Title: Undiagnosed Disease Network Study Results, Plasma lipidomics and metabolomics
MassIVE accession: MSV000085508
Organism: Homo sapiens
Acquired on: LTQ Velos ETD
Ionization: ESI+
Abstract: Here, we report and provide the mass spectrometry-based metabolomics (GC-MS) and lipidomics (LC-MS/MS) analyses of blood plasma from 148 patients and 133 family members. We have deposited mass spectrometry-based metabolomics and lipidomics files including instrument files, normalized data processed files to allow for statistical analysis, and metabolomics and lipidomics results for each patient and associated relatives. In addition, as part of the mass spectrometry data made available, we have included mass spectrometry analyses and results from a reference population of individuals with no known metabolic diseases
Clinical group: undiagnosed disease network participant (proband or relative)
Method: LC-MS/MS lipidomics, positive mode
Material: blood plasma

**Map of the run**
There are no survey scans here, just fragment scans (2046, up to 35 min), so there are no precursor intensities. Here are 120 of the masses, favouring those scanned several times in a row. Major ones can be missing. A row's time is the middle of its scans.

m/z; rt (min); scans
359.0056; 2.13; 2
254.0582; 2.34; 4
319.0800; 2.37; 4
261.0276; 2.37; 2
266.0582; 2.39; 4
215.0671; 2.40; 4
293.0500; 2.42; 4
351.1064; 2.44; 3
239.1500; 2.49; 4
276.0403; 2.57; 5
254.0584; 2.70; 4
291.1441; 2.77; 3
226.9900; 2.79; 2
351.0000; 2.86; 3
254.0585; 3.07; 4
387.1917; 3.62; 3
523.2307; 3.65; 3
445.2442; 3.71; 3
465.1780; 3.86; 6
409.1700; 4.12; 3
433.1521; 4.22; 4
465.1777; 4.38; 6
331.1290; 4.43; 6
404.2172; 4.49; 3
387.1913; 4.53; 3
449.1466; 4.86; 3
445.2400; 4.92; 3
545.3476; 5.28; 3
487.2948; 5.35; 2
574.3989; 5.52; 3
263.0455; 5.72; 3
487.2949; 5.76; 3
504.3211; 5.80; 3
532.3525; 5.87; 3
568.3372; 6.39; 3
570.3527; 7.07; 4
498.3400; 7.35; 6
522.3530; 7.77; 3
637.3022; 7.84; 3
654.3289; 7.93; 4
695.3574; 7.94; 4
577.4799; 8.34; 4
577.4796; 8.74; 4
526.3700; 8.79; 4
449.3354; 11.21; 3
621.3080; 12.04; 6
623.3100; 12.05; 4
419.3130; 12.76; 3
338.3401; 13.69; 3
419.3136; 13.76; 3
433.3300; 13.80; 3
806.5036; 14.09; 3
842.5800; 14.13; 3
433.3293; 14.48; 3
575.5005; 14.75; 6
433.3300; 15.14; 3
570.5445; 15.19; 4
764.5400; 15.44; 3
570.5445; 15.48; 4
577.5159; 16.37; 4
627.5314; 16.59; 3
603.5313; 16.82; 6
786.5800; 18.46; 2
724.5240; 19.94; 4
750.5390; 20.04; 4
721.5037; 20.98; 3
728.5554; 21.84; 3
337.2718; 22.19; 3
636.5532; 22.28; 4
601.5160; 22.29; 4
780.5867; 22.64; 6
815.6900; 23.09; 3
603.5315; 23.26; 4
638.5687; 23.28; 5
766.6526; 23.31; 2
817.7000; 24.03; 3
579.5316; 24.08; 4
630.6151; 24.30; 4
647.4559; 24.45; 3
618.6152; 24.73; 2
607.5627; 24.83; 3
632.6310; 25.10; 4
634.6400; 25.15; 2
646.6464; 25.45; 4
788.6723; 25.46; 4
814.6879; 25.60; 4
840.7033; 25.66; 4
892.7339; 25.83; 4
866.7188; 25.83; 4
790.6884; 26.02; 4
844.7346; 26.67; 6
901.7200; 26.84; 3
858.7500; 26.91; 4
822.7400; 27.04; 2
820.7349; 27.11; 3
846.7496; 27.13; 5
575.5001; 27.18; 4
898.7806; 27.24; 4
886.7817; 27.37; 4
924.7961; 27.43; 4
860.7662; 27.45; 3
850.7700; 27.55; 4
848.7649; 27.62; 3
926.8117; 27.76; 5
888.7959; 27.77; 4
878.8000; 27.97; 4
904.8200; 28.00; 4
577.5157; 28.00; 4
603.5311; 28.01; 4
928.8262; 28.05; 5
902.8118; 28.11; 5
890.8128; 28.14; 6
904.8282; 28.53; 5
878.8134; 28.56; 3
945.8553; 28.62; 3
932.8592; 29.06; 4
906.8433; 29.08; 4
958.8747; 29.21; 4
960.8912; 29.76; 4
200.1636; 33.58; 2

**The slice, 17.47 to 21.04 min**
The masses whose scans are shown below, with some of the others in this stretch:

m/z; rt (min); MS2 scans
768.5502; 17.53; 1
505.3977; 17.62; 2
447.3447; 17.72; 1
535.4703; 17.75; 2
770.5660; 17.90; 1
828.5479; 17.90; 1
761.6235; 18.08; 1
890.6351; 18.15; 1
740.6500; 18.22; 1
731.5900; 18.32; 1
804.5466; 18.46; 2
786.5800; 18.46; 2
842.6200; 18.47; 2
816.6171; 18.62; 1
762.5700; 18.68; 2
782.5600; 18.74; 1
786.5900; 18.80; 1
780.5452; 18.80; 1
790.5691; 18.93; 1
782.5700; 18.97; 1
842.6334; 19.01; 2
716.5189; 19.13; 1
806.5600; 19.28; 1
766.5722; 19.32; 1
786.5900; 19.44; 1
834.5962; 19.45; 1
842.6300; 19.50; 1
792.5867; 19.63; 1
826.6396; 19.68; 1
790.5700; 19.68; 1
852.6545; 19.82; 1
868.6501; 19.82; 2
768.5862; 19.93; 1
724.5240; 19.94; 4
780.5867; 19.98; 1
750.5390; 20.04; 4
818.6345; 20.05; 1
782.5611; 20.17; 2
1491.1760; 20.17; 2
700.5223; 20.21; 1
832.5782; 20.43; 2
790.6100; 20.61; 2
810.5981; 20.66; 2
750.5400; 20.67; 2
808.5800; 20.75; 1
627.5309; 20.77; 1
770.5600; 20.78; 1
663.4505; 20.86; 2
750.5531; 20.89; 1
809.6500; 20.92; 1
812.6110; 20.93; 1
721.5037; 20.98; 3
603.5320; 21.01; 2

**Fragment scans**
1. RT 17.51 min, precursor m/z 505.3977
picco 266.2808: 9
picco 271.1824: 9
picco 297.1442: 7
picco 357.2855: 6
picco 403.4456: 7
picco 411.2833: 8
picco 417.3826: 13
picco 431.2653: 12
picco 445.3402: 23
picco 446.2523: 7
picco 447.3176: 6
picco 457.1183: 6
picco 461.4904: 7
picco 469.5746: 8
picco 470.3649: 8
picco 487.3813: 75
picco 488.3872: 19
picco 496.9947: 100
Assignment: Tentative composition C30H53N2O4+. A better scan would help confirm this.

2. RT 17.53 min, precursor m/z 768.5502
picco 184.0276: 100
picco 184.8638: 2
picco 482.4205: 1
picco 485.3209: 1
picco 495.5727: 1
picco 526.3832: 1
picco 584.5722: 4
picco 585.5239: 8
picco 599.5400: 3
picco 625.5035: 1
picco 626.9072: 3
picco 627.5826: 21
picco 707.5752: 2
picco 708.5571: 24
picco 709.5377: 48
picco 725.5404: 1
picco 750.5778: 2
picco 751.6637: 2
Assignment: Tentative composition C43H79NO8P+.
Peak assignments:
- m/z 184.0276 C8H9O3P+•
- m/z 585.5239 C39H69O3+
- m/z 709.5377 C41H76NO6P+•

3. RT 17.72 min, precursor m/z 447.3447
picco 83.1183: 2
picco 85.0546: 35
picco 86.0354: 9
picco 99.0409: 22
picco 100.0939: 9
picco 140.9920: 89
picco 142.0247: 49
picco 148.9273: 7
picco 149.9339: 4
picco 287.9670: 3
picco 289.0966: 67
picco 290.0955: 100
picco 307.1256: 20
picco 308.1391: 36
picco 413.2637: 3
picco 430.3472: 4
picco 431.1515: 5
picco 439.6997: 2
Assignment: Tentative composition C28H47O4+. A better scan would help confirm this. Some main peaks are unassigned, so the spectrum may be mixed.

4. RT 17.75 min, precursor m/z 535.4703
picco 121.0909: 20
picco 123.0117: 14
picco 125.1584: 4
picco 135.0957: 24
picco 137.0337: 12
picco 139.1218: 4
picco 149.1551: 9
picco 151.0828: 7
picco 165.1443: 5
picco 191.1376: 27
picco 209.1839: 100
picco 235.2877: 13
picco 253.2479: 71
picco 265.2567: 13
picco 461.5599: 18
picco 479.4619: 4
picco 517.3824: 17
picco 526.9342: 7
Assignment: The ion is C34H63O4+. A better scan would help confirm this.

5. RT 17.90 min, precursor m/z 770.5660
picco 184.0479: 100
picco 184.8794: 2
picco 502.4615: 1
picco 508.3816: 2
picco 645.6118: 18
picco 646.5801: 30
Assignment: Tentative composition C43H81NO8P+.

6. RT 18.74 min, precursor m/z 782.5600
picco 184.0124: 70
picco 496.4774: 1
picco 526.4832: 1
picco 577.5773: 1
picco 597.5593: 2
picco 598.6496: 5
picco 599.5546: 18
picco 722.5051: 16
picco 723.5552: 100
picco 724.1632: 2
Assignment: A weak lead: PC 34:1, C42H82NO8P, [M+Na]+. A better scan would help confirm this.
Peak assignments:
- m/z 184.0124 C5H8NNaO3P+
- m/z 723.5552 C42H78NO6P+•

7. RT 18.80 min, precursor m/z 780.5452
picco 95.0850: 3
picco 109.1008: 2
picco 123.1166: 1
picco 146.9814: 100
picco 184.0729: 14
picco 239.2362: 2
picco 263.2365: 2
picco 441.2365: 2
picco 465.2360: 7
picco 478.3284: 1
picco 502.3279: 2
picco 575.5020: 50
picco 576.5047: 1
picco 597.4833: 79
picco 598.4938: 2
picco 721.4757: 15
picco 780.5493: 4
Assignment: C42H80NNaO8P+; most likely C42H80NO8P as [M+Na]+. No structure assigned.
Peak assignments:
- m/z 146.9814 C2H5NaO4P+
- m/z 465.2360 C23H39NaO6P+
- m/z 575.5020 C37H67O4+
- m/z 721.4757 C39H71NaO8P+ (loss of C3H9N)
- m/z 780.5493 C42H80NNaO8P+ (precursor)

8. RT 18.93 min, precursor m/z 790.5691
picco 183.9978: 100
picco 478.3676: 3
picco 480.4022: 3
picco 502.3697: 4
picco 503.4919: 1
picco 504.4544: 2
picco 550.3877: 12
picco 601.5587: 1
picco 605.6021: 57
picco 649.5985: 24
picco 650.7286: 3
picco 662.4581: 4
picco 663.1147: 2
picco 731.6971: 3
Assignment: Tentative composition C46H81NO7P+. A better scan would help confirm this. Some main peaks are unassigned, so the spectrum may be mixed.

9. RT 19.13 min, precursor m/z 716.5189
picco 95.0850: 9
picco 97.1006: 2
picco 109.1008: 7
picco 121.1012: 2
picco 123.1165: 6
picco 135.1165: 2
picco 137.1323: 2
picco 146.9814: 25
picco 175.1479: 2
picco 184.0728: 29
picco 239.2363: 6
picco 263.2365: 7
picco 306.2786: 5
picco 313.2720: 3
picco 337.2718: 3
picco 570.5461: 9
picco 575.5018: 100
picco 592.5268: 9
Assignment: The ion is C39H75NO8P+.
Peak assignments:
- m/z 95.0850 C7H11+
- m/z 109.1008 C8H13+
- m/z 123.1165 C9H15+
- m/z 184.0728 C5H15NO4P+
- m/z 239.2363 C16H31O+
- m/z 263.2365 C18H31O+
- m/z 306.2786 C20H36NO+
- m/z 575.5018 C37H67O4+
- m/z 592.5268 C37H70NO4+

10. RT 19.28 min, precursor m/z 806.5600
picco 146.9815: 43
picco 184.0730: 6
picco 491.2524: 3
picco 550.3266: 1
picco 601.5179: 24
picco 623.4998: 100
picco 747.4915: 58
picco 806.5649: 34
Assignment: Probably PC 36:3, C44H82NO8P, as [M+Na]+.
Peak assignments:
- m/z 146.9815 C2H5NaO4P+
- m/z 601.5179 C39H69O4+
- m/z 747.4915 C41H73NaO8P+ (loss of C3H9N)
- m/z 806.5649 C44H82NNaO8P+ (precursor)

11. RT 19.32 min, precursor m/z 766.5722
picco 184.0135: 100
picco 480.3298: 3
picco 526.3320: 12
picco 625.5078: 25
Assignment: Tentative composition C44H81NO7P+. A better scan would help confirm this.

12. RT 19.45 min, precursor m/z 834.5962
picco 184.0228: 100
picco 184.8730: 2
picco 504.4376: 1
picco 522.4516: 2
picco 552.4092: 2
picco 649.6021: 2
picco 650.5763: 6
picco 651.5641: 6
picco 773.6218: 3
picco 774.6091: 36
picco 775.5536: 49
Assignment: A weak lead: PC 40:6, C48H84NO8P, [M+H]+. A better scan would help confirm this.
Peak assignments:
- m/z 184.0228 C7H6NO5+

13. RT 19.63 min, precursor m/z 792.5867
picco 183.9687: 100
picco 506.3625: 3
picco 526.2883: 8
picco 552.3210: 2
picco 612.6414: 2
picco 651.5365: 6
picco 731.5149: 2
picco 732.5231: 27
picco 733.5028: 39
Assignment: Tentative composition C46H83NO7P+. A better scan would help confirm this. Some main peaks are unassigned, so the spectrum may be mixed.

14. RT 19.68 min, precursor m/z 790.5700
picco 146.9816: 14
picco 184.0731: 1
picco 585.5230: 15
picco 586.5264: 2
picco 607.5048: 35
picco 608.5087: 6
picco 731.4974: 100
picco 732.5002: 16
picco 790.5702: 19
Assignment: C44H82NNaO7P+; most likely C44H82NO7P as [M+Na]+. No structure assigned.
Peak assignments:
- m/z 146.9816 C2H5NaO4P+
- m/z 585.5230 C39H69O3+
- m/z 731.4974 C41H73NaO7P+ (loss of C3H9N)
- m/z 790.5702 C44H82NNaO7P+ (precursor)

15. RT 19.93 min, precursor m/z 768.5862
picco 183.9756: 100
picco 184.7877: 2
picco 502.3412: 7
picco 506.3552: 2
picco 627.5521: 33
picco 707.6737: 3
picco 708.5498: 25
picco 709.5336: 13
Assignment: Probably PC 36:2, C44H84NO8P, as [M+H-H2O]+.

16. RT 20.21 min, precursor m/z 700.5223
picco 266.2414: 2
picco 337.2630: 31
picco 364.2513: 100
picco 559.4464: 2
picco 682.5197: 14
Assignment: A weak lead: PE 34:1, C39H76NO8P, [M+H-H2O]+. A better scan would help confirm this.

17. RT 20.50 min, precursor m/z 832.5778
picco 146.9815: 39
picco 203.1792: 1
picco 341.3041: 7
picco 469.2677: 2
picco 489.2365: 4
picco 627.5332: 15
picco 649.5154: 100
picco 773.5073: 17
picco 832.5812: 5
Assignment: A weak lead: PC 38:4, C46H84NO8P, [M+Na]+.
Peak assignments:
- m/z 146.9815 C2H5NaO4P+
- m/z 341.3041 C21H41O3+
- m/z 489.2365 C25H39NaO6P+
- m/z 627.5332 C41H71O4+
- m/z 773.5073 C43H75NaO8P+ (loss of C3H9N)
- m/z 832.5812 C46H84NNaO8P+ (precursor)

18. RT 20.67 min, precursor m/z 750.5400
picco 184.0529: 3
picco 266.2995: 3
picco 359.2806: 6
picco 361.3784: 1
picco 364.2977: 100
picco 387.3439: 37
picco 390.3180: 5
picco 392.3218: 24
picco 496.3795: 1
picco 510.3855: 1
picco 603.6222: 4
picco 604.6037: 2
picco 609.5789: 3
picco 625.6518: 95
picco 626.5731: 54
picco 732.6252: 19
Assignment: Tentative composition C43H77NO7P+. A better scan would help confirm this.

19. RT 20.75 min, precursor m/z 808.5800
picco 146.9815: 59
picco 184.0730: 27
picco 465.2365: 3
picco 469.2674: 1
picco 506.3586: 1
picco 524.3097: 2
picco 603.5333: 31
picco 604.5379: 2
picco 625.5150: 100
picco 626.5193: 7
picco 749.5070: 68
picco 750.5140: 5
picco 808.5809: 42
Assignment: The ion is C44H84NNaO8P+. Class: Glycerophospholipids.
Peak assignments:
- m/z 146.9815 C2H5NaO4P+
- m/z 603.5333 C39H71O4+
- m/z 749.5070 C41H75NaO8P+ (loss of C3H9N)
- m/z 808.5809 C44H84NNaO8P+ (precursor)

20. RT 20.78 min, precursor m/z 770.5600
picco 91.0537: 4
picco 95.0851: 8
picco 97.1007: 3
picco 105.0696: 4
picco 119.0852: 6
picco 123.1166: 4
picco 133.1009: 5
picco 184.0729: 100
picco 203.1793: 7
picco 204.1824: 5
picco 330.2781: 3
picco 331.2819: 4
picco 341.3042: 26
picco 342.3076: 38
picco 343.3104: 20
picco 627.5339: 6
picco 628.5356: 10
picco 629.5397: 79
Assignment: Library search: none. No confident formula. Low-mass fragments fit 119.0852 C9H11+, 95.0851 C7H11+.

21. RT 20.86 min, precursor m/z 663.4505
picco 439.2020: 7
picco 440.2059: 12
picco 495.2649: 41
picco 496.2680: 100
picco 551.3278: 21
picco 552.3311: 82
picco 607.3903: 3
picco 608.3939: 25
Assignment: Likely Tris(2,4-di-tert-butylphenyl)phosphate, CC(C)(C)c1ccc(OP(=O)(Oc2ccc(C(C)(C)C)cc2C(C)(C)C)Oc2ccc(C(C)(C)C)cc2C(C)(C)C)c(C(C)(C)C)c1 (C42H63O4P, [M+H]+).

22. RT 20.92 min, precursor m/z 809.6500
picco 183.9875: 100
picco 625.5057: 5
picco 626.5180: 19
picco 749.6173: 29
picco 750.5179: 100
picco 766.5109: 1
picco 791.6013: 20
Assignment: Tentative composition C47H90N2O6P+. A better scan would help confirm this.

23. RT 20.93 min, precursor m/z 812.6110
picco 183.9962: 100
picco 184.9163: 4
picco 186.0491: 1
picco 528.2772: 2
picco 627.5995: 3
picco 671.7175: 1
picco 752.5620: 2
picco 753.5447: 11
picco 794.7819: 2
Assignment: The ion is C46H87NO8P+. A better scan would help confirm this.

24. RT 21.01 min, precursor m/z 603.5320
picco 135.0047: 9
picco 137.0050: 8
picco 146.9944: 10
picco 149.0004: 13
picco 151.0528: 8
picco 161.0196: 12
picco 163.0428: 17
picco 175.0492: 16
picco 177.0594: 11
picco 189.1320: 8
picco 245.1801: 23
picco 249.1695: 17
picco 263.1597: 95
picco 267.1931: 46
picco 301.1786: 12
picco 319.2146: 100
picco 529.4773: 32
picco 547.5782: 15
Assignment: Tentative composition C39H71O4+. A better scan would help confirm this.

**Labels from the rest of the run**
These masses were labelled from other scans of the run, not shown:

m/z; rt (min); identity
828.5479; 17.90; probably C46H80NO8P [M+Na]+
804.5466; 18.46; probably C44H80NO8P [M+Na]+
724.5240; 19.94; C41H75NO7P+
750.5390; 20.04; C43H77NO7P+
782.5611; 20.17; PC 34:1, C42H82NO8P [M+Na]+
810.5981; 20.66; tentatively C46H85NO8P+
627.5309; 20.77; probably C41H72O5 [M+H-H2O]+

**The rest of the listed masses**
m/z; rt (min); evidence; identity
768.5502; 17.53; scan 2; tentatively C43H79NO8P+
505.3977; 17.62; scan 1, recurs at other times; tentatively C30H53N2O4+ (perhaps background, or a peak's tail)
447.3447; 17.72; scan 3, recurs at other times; tentatively C28H47O4+ (the spectrum may be mixed) (perhaps background, or a peak's tail)
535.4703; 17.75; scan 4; probably C34H63O4+
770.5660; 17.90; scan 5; tentatively C43H81NO8P+
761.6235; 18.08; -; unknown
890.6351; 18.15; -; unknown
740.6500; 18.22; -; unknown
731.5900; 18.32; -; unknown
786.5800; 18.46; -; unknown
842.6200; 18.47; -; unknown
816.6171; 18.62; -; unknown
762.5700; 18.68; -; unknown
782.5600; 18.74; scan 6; tentatively PC 34:1, C42H82NO8P [M+Na]+
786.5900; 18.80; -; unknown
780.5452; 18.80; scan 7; probably C42H80NO8P [M+Na]+
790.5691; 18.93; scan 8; tentatively C46H81NO7P+ (the spectrum may be mixed)
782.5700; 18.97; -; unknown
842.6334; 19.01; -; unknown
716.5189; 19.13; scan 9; C39H75NO8P+
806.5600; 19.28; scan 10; likely PC 36:3, C44H82NO8P [M+Na]+
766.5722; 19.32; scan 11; tentatively C44H81NO7P+
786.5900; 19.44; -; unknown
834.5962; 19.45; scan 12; tentatively PC 40:6, C48H84NO8P [M+H]+
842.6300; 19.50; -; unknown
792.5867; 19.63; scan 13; tentatively C46H83NO7P+ (the spectrum may be mixed)
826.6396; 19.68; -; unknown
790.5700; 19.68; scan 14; probably C44H82NO7P [M+Na]+
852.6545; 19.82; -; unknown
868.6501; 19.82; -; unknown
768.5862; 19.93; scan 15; likely PC 36:2, C44H84NO8P [M+H-H2O]+
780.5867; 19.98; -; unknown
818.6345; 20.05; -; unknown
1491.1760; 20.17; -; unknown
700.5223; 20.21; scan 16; tentatively PE 34:1, C39H76NO8P [M+H-H2O]+
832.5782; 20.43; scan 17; tentatively PC 38:4, C46H84NO8P [M+Na]+
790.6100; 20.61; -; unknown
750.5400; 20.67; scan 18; tentatively C43H77NO7P+
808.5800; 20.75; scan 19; C44H84NNaO8P+
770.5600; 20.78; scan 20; unknown
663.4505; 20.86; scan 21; likely Tris(2,4-di-tert-butylphenyl)phosphate, C42H63O4P [M+H]+, usually a lab contaminant
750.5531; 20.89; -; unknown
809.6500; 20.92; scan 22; tentatively C47H90N2O6P+
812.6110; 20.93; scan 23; probably C46H87NO8P+
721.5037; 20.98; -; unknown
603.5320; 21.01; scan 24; tentatively C39H71O4+